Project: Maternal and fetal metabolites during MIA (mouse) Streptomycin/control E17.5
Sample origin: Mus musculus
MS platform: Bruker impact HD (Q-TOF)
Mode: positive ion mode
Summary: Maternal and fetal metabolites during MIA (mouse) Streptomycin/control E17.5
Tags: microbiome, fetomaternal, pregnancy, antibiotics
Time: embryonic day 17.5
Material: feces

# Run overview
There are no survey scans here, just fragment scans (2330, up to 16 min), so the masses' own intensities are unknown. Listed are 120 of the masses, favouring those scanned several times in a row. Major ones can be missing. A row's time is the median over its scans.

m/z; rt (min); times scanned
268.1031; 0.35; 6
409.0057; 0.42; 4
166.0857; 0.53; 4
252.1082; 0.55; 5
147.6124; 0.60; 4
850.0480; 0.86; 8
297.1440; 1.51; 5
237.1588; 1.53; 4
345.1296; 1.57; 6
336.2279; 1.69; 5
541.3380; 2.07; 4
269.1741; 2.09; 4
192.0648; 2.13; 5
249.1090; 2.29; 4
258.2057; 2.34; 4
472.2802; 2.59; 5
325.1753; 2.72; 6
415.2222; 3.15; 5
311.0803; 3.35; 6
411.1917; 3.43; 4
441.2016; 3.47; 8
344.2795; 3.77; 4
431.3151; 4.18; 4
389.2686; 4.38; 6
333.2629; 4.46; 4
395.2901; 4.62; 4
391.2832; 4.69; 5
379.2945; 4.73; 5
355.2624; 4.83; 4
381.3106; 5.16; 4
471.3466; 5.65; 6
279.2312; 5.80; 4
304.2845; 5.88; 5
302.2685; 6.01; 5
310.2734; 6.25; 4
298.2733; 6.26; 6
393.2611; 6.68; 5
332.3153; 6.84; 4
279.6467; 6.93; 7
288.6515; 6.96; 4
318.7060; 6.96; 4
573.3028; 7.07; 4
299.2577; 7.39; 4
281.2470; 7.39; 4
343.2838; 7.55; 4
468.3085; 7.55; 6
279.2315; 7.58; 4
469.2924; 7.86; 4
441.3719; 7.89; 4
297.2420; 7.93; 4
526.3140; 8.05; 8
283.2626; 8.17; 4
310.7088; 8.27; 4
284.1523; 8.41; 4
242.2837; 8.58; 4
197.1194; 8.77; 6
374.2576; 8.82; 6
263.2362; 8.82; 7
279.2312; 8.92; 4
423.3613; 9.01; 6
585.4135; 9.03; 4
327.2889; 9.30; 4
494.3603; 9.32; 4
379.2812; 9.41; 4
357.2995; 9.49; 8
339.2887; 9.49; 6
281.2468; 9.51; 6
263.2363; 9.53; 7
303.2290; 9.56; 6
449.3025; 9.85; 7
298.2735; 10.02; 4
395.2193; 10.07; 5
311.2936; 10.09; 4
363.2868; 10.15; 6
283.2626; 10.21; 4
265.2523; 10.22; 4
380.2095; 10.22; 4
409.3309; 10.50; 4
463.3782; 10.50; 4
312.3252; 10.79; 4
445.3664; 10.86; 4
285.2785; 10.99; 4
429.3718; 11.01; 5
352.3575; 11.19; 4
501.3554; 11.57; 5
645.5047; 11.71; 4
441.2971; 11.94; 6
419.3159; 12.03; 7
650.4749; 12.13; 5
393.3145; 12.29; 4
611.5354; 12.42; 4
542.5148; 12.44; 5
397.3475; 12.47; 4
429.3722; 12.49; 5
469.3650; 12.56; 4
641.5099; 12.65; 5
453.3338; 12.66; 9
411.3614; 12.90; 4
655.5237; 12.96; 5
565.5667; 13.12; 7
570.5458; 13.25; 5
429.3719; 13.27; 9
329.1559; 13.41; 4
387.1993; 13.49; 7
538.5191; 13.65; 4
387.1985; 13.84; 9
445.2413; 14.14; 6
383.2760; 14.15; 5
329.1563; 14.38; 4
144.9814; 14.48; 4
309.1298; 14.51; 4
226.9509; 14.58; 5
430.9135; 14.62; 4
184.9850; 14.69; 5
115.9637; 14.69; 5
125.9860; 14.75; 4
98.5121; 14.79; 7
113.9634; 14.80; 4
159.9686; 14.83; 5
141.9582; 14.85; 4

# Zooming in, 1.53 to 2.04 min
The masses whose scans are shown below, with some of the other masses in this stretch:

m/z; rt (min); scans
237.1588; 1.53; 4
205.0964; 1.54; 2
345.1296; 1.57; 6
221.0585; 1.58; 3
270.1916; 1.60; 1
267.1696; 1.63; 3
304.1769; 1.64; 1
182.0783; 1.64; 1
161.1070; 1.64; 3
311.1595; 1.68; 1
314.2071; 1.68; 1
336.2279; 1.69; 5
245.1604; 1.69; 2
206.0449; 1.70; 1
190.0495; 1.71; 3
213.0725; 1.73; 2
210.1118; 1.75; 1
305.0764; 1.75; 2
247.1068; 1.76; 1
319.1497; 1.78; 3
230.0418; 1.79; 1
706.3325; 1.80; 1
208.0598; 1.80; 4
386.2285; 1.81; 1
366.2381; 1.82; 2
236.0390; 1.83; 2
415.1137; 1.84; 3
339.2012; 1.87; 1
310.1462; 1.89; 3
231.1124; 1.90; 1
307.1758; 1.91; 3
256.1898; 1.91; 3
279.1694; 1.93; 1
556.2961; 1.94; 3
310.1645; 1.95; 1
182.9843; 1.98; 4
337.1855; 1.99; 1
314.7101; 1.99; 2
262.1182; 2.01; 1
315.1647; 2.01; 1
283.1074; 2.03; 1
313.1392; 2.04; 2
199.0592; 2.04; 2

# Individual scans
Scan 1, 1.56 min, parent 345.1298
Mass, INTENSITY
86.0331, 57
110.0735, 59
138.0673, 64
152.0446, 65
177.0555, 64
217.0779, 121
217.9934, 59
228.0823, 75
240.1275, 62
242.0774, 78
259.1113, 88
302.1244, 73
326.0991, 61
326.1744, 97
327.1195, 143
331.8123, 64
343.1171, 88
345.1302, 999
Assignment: Tentative composition C17H22NaO6+.

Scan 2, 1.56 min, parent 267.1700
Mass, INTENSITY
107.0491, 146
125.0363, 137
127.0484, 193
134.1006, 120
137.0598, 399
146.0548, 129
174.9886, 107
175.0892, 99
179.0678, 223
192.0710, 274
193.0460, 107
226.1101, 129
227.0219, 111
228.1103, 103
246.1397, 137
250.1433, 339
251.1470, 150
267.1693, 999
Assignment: Ion C14H23N2O3+, likely [M+H]+ of C14H22N2O3; structure open.

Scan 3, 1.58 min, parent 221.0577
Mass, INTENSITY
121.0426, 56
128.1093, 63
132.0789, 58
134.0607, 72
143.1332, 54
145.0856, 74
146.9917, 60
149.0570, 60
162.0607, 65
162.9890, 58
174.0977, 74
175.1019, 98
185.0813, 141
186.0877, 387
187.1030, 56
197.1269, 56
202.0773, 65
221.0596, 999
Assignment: Composition C10H10ClN4+; not identified further. A better scan would help confirm this.

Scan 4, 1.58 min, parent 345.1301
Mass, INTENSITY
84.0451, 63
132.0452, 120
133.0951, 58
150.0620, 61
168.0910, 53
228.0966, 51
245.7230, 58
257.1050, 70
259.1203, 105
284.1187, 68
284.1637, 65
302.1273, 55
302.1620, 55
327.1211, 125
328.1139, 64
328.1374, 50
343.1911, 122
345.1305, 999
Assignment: Tentative composition C17H22NaO6+.

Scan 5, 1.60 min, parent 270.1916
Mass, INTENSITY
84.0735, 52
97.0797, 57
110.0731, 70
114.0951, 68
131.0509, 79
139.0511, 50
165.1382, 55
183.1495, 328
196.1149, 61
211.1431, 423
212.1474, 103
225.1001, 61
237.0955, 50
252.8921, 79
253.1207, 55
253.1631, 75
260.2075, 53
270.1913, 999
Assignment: Tentative composition C12H24N5O2+.

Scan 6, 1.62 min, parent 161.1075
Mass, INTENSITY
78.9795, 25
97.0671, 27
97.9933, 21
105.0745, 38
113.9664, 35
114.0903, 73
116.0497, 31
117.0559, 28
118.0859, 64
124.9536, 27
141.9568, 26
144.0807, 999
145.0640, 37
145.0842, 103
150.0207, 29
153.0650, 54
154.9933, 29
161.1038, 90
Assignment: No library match. Candidate ion formulas, none certain: C10H13N2+ 0.71. If right, neutral C10H12N2, [M+H]+. Mass differences fit NH3 to 144.0807. Low-mass fragments fit 144.0807 C10H10N+.

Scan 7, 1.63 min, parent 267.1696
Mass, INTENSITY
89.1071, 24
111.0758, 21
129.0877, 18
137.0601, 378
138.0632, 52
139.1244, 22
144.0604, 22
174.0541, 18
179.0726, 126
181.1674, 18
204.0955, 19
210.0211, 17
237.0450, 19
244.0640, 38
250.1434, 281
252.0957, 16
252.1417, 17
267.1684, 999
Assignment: Ion C14H23N2O3+, likely [M+H]+ of C14H22N2O3; structure open. A better scan would help confirm this.
Fragment ions:
- 89.1071: C4H13N2+
- 137.0601: C8H9O2+
- 250.1434: C14H20NO3+ loss of NH3
- 267.1684: precursor
Possible structures for C14H22N2O3 [M+H]+ (probability):
- COc1cc(CCC(=O)NCCCCN)ccc1O: 11%
- something else: 89%

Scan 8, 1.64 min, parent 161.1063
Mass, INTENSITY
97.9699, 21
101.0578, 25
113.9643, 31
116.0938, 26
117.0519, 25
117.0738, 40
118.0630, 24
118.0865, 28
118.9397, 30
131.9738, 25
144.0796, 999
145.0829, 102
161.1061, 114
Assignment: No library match. Candidate ion formulas, none certain: C10H13N2+ 0.86. If right, neutral C10H12N2, [M+H]+. Mass differences fit NH3 to 144.0796. Low-mass fragments fit 144.0796 C10H10N+.

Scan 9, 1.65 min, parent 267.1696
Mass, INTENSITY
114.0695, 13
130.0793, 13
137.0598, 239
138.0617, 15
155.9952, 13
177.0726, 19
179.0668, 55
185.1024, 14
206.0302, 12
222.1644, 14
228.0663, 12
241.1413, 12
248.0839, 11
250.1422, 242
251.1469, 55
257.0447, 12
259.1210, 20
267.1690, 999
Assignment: Ion C14H23N2O3+, likely [M+H]+ of C14H22N2O3; structure open. A better scan would help confirm this.
Fragment ions:
- 137.0598: C8H9O2+
- 250.1422: C14H20NO3+ loss of NH3
- 267.1690: precursor
Possible structures for C14H22N2O3 [M+H]+ (probability):
- COc1cc(CCC(=O)NCCCCN)ccc1O: 11%
- something else: 89%

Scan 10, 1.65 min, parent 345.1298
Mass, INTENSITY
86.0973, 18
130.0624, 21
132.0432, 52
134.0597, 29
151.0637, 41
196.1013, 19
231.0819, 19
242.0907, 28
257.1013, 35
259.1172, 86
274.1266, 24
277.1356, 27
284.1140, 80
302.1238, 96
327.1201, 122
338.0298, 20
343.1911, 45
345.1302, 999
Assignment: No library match. Formula: undetermined. Mass differences fit H2O to 327.1201, HNCO to 302.1238.

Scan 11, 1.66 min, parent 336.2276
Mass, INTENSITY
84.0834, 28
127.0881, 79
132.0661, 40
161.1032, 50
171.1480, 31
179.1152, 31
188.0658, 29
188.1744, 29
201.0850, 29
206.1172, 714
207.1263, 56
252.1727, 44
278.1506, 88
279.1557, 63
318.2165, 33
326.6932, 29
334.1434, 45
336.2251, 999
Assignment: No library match. Candidate ion formulas, none certain: C18H30N3O3+ 0.83. If right, neutral C18H29N3O3, [M+H]+. If C18H30N3O3+: fragment formulas: 318.2165 C18H28N3O2+, 278.1506 C14H20N3O3+, 206.1172 C12H16NO2+, 188.1744 C9H22N3O+, 171.1480 C9H19N2O+, 132.0661 C5H10NO3+.

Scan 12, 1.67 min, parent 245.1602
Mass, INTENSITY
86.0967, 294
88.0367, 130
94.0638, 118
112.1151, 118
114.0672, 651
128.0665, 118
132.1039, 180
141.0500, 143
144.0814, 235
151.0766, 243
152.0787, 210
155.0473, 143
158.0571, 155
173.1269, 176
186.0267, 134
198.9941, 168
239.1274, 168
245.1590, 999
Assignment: Composition C10H21N4O3+; not identified further. A better scan would help confirm this.

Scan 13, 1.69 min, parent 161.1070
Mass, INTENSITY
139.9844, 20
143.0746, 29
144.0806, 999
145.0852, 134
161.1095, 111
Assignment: Tentative composition C10H13N2+. The call may need more than this one scan.
Fragment ions:
- 144.0806: C10H10N+ loss of NH3
Possible structures for C10H12N2 [M+H]+ (probability):
- Tryptamine, NCCc1c[nH]c2ccccc12: 11%
- something else: 89%

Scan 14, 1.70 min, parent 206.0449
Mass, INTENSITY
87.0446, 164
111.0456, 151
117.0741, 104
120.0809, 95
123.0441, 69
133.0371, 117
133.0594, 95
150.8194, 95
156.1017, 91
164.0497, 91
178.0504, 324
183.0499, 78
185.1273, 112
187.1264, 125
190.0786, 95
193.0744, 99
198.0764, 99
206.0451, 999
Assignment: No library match. Formula: undetermined. Mass differences fit CO to 178.0504. Low-mass fragments fit 123.0441 C7H7O2+, 87.0446 C4H7O2+.

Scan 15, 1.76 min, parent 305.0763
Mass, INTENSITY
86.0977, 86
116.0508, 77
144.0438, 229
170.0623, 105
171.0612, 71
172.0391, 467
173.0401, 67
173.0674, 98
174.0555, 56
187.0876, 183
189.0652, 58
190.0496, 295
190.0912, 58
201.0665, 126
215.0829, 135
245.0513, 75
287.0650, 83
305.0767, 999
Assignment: Tentative composition C14H13N2O6+. A better scan would help confirm this.

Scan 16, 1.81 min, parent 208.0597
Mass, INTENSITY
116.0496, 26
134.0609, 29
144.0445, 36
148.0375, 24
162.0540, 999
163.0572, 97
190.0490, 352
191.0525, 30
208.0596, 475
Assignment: Composition C10H10NO4+; not identified further.
Fragment ions:
- 162.0540: C9H8NO2+ loss of CH2O2
- 190.0490: C10H8NO3+ loss of H2O
- 208.0596: precursor

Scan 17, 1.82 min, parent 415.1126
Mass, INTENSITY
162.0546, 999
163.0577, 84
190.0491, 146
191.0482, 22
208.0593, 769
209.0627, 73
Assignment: Composition C20H19N2O8+; not identified further.
Fragment ions:
- 162.0546: C9H8NO2+
- 190.0491: C10H8NO3+
- 208.0593: C10H10NO4+

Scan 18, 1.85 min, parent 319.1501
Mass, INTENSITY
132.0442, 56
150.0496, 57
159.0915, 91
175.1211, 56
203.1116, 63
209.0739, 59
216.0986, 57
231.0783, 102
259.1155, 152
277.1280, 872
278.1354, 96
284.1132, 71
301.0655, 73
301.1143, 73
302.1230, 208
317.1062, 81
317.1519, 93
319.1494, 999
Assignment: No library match. Candidate ion formulas, none certain: C13H23N2O7+ 0.46; C14H27N2O2S2+ 0.27. Mass differences fit NH3 to 302.1230.

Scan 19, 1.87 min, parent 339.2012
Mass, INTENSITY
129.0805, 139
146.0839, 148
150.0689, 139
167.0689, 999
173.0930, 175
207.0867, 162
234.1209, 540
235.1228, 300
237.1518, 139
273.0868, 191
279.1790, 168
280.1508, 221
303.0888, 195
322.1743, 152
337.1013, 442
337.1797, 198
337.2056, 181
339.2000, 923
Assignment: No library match. Formula: undetermined. Mass differences fit NH3 to 322.1743, C2H4O2 to 279.1790.

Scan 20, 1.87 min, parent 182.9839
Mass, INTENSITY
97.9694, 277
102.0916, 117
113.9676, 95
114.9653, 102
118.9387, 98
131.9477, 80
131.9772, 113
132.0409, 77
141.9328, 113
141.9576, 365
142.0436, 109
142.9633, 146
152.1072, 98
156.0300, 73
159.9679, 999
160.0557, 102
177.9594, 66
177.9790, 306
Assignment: Reads as inorganic or metal-containing ion.

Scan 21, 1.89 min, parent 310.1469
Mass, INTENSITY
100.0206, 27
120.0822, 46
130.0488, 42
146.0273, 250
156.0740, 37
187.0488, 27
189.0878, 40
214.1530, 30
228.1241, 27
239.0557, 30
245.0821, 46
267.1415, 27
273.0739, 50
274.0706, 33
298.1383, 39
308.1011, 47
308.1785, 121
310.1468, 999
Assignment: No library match. Formula: undetermined. Mass differences fit HNCO to 267.1415. Low-mass fragments fit 130.0488 C5H8NO3+.

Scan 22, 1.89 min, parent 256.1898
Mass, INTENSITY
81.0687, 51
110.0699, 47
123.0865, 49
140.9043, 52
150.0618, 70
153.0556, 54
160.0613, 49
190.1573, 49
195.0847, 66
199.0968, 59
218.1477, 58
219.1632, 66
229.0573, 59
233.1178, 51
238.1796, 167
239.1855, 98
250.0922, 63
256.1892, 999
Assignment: Tentative composition C14H26NO3+.

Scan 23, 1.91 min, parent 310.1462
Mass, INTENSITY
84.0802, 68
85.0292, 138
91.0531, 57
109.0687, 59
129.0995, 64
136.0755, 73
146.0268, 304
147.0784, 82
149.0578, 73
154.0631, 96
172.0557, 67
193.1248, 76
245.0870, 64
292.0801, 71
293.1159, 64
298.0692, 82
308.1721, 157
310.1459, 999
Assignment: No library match. Formula: undetermined. Low-mass fragments fit 136.0755 C8H10NO+, 84.0802 C5H10N+. Commonly read as 136.0755 (tyrosine immonium), 84.0802 (lysine or pipecolate immonium), though other structures fit.

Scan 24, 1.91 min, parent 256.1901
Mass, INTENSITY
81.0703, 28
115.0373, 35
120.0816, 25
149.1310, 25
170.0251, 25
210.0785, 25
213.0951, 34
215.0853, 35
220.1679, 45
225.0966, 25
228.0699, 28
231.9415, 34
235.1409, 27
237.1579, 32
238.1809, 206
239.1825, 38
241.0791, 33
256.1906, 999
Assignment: Tentative composition C14H26NO3+.

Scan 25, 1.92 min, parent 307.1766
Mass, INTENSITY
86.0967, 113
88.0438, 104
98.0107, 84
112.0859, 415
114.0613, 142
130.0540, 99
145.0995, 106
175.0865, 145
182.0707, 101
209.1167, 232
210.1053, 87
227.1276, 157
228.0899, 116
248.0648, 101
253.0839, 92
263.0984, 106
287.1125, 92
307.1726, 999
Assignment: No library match. Formula: undetermined. Low-mass fragments fit 112.0859 C5H10N3+, 86.0967 C5H12N+. Commonly read as 86.0967 (leucine or isoleucine immonium), though other structures fit.

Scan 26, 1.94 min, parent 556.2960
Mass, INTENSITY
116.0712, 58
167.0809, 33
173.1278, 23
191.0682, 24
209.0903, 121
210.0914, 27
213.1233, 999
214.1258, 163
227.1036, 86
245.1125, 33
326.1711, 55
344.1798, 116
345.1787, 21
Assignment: Ion C25H42N5O9+, likely [M+H]+ of C25H41N5O9; structure open.
Fragment ions:
- 116.0712: C5H10NO2+
- 209.0903: C8H11N5O2+•
- 213.1233: C10H17N2O3+
- 326.1711: C15H24N3O5+
- 344.1798: C15H26N3O6+
Possible structures for C25H41N5O9 [M+H]+ (probability):
- CC(=O)NC(C(=O)NC(C(=O)NC(C(=O)N1CCCC1C(=O)N1CCCC1C(=O)O)C(C)C)C(C)O)C(C)O (in silico): 21%
- something else: 79%

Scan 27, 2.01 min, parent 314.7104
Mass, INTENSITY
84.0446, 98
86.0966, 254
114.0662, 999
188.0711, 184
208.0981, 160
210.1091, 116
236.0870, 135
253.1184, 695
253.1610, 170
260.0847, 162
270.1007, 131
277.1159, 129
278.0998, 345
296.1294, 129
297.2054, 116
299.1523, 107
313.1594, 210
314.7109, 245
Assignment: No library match. Formula: undetermined. Low-mass fragments fit 86.0966 C5H12N+, 84.0446 C4H6NO+. Commonly read as 86.0966 (leucine or isoleucine immonium), though other structures fit.

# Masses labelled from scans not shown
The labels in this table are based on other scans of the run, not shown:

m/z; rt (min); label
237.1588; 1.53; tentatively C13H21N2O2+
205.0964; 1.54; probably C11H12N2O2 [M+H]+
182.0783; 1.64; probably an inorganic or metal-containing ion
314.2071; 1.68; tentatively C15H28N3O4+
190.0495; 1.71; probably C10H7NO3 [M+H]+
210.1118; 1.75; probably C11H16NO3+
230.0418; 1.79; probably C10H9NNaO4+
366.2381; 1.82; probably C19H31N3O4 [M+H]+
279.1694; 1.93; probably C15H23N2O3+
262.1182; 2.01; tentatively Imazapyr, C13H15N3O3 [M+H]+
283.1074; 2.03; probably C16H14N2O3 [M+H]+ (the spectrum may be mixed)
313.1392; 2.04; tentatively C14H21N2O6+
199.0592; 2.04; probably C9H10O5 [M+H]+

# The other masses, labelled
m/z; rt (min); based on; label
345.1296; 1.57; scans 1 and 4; tentatively C17H22NaO6+
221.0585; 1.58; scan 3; probably C10H10ClN4+
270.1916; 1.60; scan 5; tentatively C12H24N5O2+
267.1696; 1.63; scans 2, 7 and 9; probably C14H22N2O3 [M+H]+
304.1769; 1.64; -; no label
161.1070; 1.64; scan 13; tentatively C10H13N2+
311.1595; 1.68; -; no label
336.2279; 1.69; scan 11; no label
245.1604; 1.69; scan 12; probably C10H21N4O3+
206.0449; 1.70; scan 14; no label
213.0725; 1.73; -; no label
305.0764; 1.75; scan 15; tentatively C14H13N2O6+
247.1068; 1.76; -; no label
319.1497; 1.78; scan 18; no label
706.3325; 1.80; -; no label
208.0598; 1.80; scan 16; C10H10NO4+
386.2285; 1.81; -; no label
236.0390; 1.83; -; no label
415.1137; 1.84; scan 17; C20H19N2O8+
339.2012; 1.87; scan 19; no label
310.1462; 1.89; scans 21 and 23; no label
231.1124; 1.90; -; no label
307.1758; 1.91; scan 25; no label
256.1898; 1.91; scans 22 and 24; tentatively C14H26NO3+
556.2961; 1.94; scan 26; probably C25H41N5O9 [M+H]+
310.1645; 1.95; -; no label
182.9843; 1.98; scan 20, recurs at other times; probably an inorganic or metal-containing ion (perhaps background, or a peak's tail)
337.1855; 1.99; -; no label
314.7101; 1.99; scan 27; no label
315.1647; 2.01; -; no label